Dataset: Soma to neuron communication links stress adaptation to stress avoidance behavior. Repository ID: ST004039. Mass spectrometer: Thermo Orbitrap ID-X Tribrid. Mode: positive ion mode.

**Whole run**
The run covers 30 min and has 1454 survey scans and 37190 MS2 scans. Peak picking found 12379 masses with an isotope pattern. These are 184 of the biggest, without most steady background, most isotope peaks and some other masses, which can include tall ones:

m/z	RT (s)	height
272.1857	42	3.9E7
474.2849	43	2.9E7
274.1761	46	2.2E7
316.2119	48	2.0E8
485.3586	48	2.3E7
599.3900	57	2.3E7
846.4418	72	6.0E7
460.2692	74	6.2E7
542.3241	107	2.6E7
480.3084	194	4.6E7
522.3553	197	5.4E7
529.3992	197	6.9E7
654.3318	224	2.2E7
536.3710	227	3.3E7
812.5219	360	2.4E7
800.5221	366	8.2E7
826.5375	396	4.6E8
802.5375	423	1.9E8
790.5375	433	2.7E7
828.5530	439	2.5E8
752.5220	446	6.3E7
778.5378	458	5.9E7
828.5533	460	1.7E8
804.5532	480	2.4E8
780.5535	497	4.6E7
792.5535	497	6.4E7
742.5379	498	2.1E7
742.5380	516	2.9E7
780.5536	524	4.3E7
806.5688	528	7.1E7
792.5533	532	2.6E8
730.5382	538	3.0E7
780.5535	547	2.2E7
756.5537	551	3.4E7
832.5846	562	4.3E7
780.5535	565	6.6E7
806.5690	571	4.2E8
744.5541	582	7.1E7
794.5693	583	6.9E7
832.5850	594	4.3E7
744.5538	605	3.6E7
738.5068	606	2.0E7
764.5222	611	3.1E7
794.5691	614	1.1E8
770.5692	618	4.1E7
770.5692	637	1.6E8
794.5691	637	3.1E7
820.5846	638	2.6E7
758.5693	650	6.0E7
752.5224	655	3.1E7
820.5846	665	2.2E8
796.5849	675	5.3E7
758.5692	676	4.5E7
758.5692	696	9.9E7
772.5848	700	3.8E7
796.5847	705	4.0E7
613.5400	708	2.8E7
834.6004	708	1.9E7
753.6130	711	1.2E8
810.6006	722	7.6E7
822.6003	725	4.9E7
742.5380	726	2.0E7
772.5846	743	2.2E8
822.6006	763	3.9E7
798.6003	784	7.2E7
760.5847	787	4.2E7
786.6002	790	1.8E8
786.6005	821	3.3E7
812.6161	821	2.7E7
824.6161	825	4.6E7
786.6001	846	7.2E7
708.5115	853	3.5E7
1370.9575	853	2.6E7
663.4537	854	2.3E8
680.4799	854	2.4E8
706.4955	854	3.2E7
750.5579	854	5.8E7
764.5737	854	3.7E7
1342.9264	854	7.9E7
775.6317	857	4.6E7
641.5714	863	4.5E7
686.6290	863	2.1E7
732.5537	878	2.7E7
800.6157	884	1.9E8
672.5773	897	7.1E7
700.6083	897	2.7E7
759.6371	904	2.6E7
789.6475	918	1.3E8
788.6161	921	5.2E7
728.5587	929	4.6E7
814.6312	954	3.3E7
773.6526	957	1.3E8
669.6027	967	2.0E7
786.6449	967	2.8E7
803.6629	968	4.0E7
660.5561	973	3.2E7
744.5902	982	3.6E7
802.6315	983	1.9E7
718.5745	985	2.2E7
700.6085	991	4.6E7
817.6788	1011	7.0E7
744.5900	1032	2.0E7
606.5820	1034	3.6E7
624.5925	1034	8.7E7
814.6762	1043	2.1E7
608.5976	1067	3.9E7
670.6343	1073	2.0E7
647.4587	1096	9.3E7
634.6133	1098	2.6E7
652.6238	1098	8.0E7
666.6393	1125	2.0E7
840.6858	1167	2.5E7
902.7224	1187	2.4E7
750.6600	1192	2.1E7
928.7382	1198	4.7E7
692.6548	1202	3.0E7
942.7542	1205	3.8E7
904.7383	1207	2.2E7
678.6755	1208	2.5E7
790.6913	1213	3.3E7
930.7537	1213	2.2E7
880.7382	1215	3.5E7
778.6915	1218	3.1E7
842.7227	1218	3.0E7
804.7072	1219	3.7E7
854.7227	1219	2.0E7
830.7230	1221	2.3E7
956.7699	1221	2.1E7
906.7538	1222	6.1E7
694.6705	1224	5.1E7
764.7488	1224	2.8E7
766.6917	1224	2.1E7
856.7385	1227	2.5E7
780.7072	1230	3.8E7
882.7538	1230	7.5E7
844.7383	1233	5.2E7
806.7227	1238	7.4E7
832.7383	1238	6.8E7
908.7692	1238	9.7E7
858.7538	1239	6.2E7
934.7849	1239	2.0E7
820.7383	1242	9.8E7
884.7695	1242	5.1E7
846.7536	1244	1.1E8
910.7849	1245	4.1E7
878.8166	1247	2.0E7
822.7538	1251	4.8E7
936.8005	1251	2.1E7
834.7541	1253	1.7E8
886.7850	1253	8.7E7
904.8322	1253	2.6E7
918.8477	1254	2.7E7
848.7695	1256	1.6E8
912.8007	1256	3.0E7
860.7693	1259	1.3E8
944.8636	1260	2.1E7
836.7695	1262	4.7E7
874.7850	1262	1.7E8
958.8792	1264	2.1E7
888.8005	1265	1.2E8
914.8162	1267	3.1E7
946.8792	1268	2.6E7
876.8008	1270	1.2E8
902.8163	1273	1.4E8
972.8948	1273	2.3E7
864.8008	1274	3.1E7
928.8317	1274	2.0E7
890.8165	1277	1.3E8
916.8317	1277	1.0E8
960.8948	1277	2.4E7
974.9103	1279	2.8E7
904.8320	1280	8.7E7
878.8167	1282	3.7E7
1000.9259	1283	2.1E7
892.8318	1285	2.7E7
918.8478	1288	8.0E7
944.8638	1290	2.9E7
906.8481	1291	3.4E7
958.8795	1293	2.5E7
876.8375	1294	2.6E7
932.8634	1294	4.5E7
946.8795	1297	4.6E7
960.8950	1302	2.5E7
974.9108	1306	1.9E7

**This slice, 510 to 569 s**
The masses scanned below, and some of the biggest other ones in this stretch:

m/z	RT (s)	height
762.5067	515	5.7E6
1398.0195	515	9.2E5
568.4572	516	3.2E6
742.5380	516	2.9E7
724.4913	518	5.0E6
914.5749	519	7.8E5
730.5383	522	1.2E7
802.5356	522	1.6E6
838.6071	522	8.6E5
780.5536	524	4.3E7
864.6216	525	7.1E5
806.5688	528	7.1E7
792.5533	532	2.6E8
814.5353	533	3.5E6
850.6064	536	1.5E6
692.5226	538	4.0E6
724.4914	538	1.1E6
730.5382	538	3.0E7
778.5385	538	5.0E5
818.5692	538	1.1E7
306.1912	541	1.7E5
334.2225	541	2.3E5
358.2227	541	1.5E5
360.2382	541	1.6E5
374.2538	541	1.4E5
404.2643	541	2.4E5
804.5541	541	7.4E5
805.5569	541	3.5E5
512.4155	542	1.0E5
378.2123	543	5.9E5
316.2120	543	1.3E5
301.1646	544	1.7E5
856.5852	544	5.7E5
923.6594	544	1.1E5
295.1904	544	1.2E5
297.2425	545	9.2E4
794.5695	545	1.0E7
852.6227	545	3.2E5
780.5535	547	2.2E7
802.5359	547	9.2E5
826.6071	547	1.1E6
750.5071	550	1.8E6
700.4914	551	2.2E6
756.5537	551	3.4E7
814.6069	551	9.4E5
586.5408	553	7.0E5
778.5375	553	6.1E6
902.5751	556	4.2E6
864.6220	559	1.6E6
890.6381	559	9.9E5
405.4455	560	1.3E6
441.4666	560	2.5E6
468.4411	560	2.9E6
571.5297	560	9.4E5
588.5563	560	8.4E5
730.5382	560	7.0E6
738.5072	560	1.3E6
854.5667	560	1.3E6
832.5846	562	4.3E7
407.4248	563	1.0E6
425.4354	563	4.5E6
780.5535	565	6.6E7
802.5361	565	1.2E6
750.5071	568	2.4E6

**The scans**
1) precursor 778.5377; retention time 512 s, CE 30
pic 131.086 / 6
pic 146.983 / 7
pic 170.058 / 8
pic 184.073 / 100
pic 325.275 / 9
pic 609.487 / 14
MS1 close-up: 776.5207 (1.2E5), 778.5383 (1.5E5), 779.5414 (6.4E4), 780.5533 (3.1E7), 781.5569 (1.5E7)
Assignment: Tentative composition C44H77NO8P+.
Peaks:
- 131.086 = C10H11+
- 146.983 = C4H4O4P+
- 170.058 = C4H13NO4P+
- 184.073 = C5H15NO4P+
- 609.487 = C40H65O4+

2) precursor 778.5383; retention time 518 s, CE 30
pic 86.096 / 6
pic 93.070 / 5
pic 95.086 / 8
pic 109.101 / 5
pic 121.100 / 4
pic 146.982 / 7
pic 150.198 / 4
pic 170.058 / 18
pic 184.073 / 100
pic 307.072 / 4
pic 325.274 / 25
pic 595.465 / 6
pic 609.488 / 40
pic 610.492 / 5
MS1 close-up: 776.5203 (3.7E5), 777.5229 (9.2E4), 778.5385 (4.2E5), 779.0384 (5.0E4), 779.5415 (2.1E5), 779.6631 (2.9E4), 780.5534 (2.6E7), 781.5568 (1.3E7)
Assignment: Tentative composition C44H77NO8P+.
Peaks:
- 86.096 = C5H12N+
- 93.070 = C7H9+
- 95.086 = C7H11+
- 109.101 = C8H13+
- 170.058 = C4H13NO4P+
- 184.073 = C5H15NO4P+
- 307.072 = C15H16O5P+
- 609.488 = C40H65O4+

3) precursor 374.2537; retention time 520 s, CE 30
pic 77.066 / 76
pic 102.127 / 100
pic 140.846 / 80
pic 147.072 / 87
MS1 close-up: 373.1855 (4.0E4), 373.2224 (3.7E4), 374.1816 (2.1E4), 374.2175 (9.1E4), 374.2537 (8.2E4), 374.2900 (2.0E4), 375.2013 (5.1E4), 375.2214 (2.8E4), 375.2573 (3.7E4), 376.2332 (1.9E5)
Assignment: Tentative composition C19H36NO6+. This scan alone may not settle the call. The spectrum may be mixed.

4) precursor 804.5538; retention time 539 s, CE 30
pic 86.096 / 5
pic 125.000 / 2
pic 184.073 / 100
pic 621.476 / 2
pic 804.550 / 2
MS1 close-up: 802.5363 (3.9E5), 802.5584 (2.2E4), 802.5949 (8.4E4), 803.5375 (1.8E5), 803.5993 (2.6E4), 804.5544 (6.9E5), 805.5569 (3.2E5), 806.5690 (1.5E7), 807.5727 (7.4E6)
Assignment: phosphatidylcholine; PC 38:7; C46H78NO8P; [M+H]+. Sum composition; the individual chains are not resolved.
Peaks:
- 86.096 = C5H12N+
- 184.073 = C5H15NO4P+
- 804.550 = C46H79NO8P+ precursor

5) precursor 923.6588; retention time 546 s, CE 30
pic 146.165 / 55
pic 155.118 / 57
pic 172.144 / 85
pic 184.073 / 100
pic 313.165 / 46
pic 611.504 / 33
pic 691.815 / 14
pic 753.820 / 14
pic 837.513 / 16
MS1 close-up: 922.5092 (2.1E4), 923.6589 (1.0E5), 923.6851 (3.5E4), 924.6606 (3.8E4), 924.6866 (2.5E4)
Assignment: Fragments with one fitting formula: 172.144 C8H18N3O+, 155.118 C8H15N2O+, 146.165 C7H20N3+. No formula scored well. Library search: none.

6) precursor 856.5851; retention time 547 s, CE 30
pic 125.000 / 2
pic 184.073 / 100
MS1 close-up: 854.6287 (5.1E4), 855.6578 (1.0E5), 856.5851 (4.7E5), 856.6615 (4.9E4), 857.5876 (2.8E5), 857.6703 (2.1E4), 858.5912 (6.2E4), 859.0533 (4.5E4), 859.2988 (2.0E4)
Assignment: C50H83NO8P+; most likely C50H82NO8P as [M+H]+. No structure assigned. (p = 0.99). Likely class: Glycerophospholipids.
Peaks:
- 184.073 = C5H15NO4P+

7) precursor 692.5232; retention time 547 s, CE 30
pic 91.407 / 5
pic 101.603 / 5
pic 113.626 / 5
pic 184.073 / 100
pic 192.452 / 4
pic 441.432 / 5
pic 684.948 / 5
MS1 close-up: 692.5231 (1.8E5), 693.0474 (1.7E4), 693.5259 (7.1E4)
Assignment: Likely the lipid PC 29:0 (C37H74NO8P, [M+H]+). (p = 0.72).
Peaks:
- 184.073 = C5H15NO4P+

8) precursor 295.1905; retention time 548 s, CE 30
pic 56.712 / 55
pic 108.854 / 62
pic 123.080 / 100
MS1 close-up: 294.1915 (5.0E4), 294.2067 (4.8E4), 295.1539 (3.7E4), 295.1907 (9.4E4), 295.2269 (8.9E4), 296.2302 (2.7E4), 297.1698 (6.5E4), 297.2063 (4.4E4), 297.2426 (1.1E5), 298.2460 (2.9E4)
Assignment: Ion formula C17H27O4+; adduct and structure open. This scan alone may not settle the call. The spectrum may be mixed.

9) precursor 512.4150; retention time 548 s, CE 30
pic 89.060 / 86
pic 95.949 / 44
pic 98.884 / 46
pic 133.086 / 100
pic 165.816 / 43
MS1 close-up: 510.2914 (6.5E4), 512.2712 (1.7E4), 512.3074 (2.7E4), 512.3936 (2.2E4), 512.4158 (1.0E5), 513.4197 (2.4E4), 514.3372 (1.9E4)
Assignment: C26H58NO8+; most likely C26H54O8 as [M+NH4]+. No structure assigned. (p = 0.72).
Peaks:
- 89.060 = C4H9O2+
- 133.086 = C6H13O3+
Possible structures for C26H54O8 [M+NH4]+ (probability):
- Dodecylheptaglycol, CCCCCCCCCCCCOCCOCCOCCOCCOCCOCCOCCO, p=26%
- CCCCCCOCCOCCOCCOCCOCCOCCOCCOCCCCCC, p=5%
- CCCCCCCOCCOCCOCCOCCOCCOCCOCCOCCCCC, p=4%
- other, p=65%

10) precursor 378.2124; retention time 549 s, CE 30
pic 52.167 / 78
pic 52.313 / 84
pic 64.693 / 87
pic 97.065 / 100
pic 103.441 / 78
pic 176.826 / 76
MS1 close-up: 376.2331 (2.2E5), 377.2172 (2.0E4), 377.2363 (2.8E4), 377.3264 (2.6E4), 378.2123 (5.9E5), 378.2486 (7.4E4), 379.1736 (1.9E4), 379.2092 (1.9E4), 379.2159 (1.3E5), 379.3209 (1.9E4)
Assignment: Ion formula C17H32NO8+; adduct and structure open. This scan alone may not settle the call. Much of the strong signal is not assigned to this ion.

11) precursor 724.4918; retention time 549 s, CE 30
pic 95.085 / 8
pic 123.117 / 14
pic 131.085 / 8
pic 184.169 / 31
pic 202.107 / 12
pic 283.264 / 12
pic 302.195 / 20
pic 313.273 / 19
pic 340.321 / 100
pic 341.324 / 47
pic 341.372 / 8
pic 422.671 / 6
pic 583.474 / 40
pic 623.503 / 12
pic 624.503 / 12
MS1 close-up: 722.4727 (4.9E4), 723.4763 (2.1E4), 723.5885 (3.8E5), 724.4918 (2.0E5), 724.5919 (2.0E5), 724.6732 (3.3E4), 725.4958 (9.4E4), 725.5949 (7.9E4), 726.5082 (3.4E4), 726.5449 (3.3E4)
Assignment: Tentative composition C40H71NO8P+. The spectrum may be mixed.
Peaks:
- 95.085 = C7H11+
- 123.117 = C9H15+
- 131.085 = C10H11+
- 184.169 = C11H22NO+
- 202.107 = C9H16NO4+
- 302.195 = C15H28NO5+
- 313.273 = C19H37O3+
- 340.321 = C21H42NO2+
- 623.503 = C37H70NO4P+•

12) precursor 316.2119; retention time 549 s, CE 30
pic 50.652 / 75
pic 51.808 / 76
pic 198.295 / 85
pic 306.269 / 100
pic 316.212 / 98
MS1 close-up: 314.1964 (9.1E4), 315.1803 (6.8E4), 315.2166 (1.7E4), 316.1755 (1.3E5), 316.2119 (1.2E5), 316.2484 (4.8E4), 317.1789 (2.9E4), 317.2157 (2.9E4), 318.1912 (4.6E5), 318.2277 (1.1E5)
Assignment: Tentative composition C16H30NO5+. This scan alone may not settle the call. Much of the strong signal is not assigned to this ion. The spectrum may be mixed.

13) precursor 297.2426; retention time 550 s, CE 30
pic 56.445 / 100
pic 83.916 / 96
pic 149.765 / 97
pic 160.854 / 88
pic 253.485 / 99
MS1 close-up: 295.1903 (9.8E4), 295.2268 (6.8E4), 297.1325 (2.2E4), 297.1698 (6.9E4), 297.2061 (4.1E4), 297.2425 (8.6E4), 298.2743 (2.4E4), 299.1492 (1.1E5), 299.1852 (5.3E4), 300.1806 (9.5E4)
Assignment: Tentative composition C18H33O3+. This scan alone may not settle the call. Much of the strong signal is not assigned to this ion. The spectrum may be mixed.

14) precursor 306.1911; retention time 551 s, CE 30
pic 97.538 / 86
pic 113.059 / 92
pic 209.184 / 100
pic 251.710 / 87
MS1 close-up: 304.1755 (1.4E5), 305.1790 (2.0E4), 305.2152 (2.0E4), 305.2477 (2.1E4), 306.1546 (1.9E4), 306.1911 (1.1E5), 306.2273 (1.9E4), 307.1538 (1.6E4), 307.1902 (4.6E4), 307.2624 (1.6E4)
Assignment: Tentative composition C14H28NO6+. This scan alone may not settle the call. Much of the strong signal is not assigned to this ion.

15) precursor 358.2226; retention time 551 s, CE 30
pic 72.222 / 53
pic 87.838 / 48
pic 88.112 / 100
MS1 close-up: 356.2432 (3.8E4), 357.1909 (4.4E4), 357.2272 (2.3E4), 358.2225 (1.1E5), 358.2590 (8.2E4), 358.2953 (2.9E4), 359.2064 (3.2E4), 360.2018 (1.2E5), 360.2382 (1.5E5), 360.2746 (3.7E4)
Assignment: Tentative composition C18H32NO6+. This ion alone may not settle the call. Much of the strong signal is not assigned to this ion. The spectrum may be mixed.

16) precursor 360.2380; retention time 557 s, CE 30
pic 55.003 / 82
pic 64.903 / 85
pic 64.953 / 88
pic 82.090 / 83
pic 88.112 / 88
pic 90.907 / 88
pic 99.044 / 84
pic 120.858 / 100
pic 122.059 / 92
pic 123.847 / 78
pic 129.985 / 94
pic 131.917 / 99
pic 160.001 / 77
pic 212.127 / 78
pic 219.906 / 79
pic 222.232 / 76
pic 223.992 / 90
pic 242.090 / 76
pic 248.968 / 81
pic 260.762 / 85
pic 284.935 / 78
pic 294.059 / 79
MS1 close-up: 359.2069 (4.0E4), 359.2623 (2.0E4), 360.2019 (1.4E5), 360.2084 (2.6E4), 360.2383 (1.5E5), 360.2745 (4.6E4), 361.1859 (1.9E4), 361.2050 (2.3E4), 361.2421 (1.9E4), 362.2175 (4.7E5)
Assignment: Tentative composition C18H34NO6+. This ion alone may not settle the call. Much of the strong signal is not assigned to this ion. The spectrum may be mixed.

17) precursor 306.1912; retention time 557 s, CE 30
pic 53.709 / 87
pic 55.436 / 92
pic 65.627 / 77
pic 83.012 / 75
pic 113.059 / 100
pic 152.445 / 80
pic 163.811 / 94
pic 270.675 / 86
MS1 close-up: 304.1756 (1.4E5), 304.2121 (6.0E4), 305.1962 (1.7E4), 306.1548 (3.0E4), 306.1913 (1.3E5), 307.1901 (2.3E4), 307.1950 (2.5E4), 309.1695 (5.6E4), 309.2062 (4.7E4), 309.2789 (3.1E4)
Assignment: Tentative composition C14H28NO6+. This scan alone may not settle the call. Much of the strong signal is not assigned to this ion.

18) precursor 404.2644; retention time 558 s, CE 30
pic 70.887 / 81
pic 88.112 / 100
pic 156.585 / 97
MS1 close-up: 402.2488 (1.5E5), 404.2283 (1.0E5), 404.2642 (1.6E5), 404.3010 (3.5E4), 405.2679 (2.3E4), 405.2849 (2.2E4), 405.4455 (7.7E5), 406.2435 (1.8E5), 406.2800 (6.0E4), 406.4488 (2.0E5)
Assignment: Tentative composition C20H38NO7+. This ion alone may not settle the call. Much of the strong signal is not assigned to this ion.

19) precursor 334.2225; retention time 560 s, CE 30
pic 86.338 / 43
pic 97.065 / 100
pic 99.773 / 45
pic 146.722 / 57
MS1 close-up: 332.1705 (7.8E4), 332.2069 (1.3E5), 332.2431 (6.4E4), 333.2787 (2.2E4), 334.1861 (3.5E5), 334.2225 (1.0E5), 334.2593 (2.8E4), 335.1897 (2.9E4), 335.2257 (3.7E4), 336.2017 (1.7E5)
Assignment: Ion formula C16H32NO6+; adduct and structure open. This scan alone may not settle the call. Much of the strong signal is not assigned to this ion. The spectrum may be mixed.

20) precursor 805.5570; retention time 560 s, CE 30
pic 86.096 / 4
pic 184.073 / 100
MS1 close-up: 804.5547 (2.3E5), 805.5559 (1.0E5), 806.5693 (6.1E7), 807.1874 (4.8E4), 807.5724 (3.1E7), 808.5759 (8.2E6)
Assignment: Likely the lipid PC 38:7 (C46H78NO8P, [M+H]+). The selected precursor is its M+1 isotope peak. (p = 0.88)

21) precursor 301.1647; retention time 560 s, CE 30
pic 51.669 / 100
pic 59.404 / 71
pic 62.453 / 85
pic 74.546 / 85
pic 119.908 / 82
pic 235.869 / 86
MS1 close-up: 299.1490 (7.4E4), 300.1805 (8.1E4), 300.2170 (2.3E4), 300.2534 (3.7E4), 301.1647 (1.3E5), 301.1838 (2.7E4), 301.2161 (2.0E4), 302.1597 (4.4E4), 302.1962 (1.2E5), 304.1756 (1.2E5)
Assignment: Tentative composition C15H25O6+. This ion alone may not settle the call. Much of the strong signal is not assigned to this ion.

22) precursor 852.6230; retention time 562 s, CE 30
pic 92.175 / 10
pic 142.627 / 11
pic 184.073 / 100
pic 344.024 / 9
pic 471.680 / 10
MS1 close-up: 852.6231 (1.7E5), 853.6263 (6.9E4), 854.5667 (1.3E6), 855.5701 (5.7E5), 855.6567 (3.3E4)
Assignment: Tentative composition C47H87N3O8P+. This ion alone may not settle the call. (p = 0.81).
Peaks:
- 184.073 = C5H15NO4P+

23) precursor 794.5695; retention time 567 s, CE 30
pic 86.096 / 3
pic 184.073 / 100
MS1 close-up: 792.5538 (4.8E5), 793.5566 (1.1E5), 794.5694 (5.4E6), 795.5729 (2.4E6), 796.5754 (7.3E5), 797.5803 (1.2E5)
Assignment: C45H81NO8P+; most likely C45H80NO8P as [M+H]+. No structure assigned. (p = 1.00). Likely class: Glycerophospholipids.
Peaks:
- 184.073 = C5H15NO4P+

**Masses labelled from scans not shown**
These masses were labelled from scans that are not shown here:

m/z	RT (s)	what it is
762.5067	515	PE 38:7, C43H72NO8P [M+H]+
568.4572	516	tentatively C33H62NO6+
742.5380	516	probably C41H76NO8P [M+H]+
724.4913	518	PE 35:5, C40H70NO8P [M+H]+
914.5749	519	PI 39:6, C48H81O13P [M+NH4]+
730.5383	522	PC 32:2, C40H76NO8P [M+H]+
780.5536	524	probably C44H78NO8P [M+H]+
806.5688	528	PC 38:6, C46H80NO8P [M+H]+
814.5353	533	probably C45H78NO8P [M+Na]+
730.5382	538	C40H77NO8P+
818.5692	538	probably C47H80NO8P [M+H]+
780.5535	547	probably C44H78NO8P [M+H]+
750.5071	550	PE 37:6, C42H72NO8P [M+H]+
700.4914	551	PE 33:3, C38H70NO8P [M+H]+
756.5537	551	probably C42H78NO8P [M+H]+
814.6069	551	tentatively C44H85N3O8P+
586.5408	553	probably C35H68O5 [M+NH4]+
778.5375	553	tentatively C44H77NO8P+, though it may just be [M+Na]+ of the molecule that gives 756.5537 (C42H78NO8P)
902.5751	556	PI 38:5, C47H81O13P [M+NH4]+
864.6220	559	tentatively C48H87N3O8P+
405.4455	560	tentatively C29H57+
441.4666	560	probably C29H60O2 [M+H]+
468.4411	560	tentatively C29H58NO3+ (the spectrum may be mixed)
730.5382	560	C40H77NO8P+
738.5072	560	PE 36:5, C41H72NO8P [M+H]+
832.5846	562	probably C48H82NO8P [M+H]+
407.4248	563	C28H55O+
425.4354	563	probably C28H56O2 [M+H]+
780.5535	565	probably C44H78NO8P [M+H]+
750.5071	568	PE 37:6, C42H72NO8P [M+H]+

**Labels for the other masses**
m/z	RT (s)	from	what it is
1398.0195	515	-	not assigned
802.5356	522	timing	probably [M+Na]+ of the molecule that gives 780.5536 (C44H78NO8P)
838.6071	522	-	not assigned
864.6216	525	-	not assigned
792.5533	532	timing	probably [M+H]+ of the molecule that gives 814.5353 (C45H78NO8P)
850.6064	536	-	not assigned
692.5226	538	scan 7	likely PC 29:0, C37H74NO8P [M+H]+
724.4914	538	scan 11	tentatively C40H71NO8P+ (the spectrum may be mixed)
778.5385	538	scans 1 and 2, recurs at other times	tentatively C44H77NO8P+ (perhaps background, or a peak's tail)
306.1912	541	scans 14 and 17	tentatively C14H28NO6+ (the spectrum may be mixed)
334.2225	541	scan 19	probably C16H32NO6+ (the spectrum may be mixed)
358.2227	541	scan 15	tentatively C18H32NO6+ (the spectrum may be mixed)
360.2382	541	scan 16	tentatively C18H34NO6+ (the spectrum may be mixed)
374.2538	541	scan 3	tentatively C19H36NO6+ (the spectrum may be mixed)
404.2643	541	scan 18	tentatively C20H38NO7+ (the spectrum may be mixed)
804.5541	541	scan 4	PC 38:7, C46H78NO8P [M+H]+
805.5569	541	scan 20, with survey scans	probably an isotope peak of 804.5541
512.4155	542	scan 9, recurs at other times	probably C26H54O8 [M+NH4]+ (perhaps background, or a peak's tail)
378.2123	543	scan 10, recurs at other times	probably C17H32NO8+ (the spectrum may be mixed) (perhaps background, or a peak's tail)
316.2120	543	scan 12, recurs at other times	tentatively C16H30NO5+ (the spectrum may be mixed) (perhaps background, or a peak's tail)
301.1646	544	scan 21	tentatively C15H25O6+ (the spectrum may be mixed)
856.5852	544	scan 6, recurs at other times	probably C50H82NO8P [M+H]+ (perhaps background, or a peak's tail)
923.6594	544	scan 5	not assigned
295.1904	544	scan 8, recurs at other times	probably C17H27O4+ (the spectrum may be mixed) (perhaps background, or a peak's tail)
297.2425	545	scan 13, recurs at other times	tentatively C18H33O3+ (the spectrum may be mixed) (perhaps background, or a peak's tail)
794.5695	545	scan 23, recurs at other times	probably C45H80NO8P [M+H]+ (perhaps background, or a peak's tail)
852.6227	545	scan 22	tentatively C47H87N3O8P+
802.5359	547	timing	probably [M+Na]+ of the molecule that gives 780.5535 (C44H78NO8P)
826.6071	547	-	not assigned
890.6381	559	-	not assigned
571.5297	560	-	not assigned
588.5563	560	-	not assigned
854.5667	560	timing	probably [M+Na]+ of the molecule that gives 832.5846 (C48H82NO8P)
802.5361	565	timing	probably [M+Na]+ of the molecule that gives 780.5535 (C44H78NO8P)

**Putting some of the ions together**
- At 524 s, 2 masses probably come from one molecule, C44H78NO8P: 780.5536 [M+H]+ and 802.5356 [M+Na]+.
- At 533 s, 2 masses probably come from one molecule, C45H78NO8P: 814.5353 [M+Na]+ and 792.5533 [M+H]+.
- At 547 s, 2 masses probably come from one molecule, C44H78NO8P: 780.5535 [M+H]+ and 802.5359 [M+Na]+.
- At 562 s, 2 masses probably come from one molecule, C48H82NO8P: 832.5846 [M+H]+ and 854.5667 [M+Na]+.
- At 565 s, 2 masses probably come from one molecule, C44H78NO8P: 780.5535 [M+H]+ and 802.5361 [M+Na]+.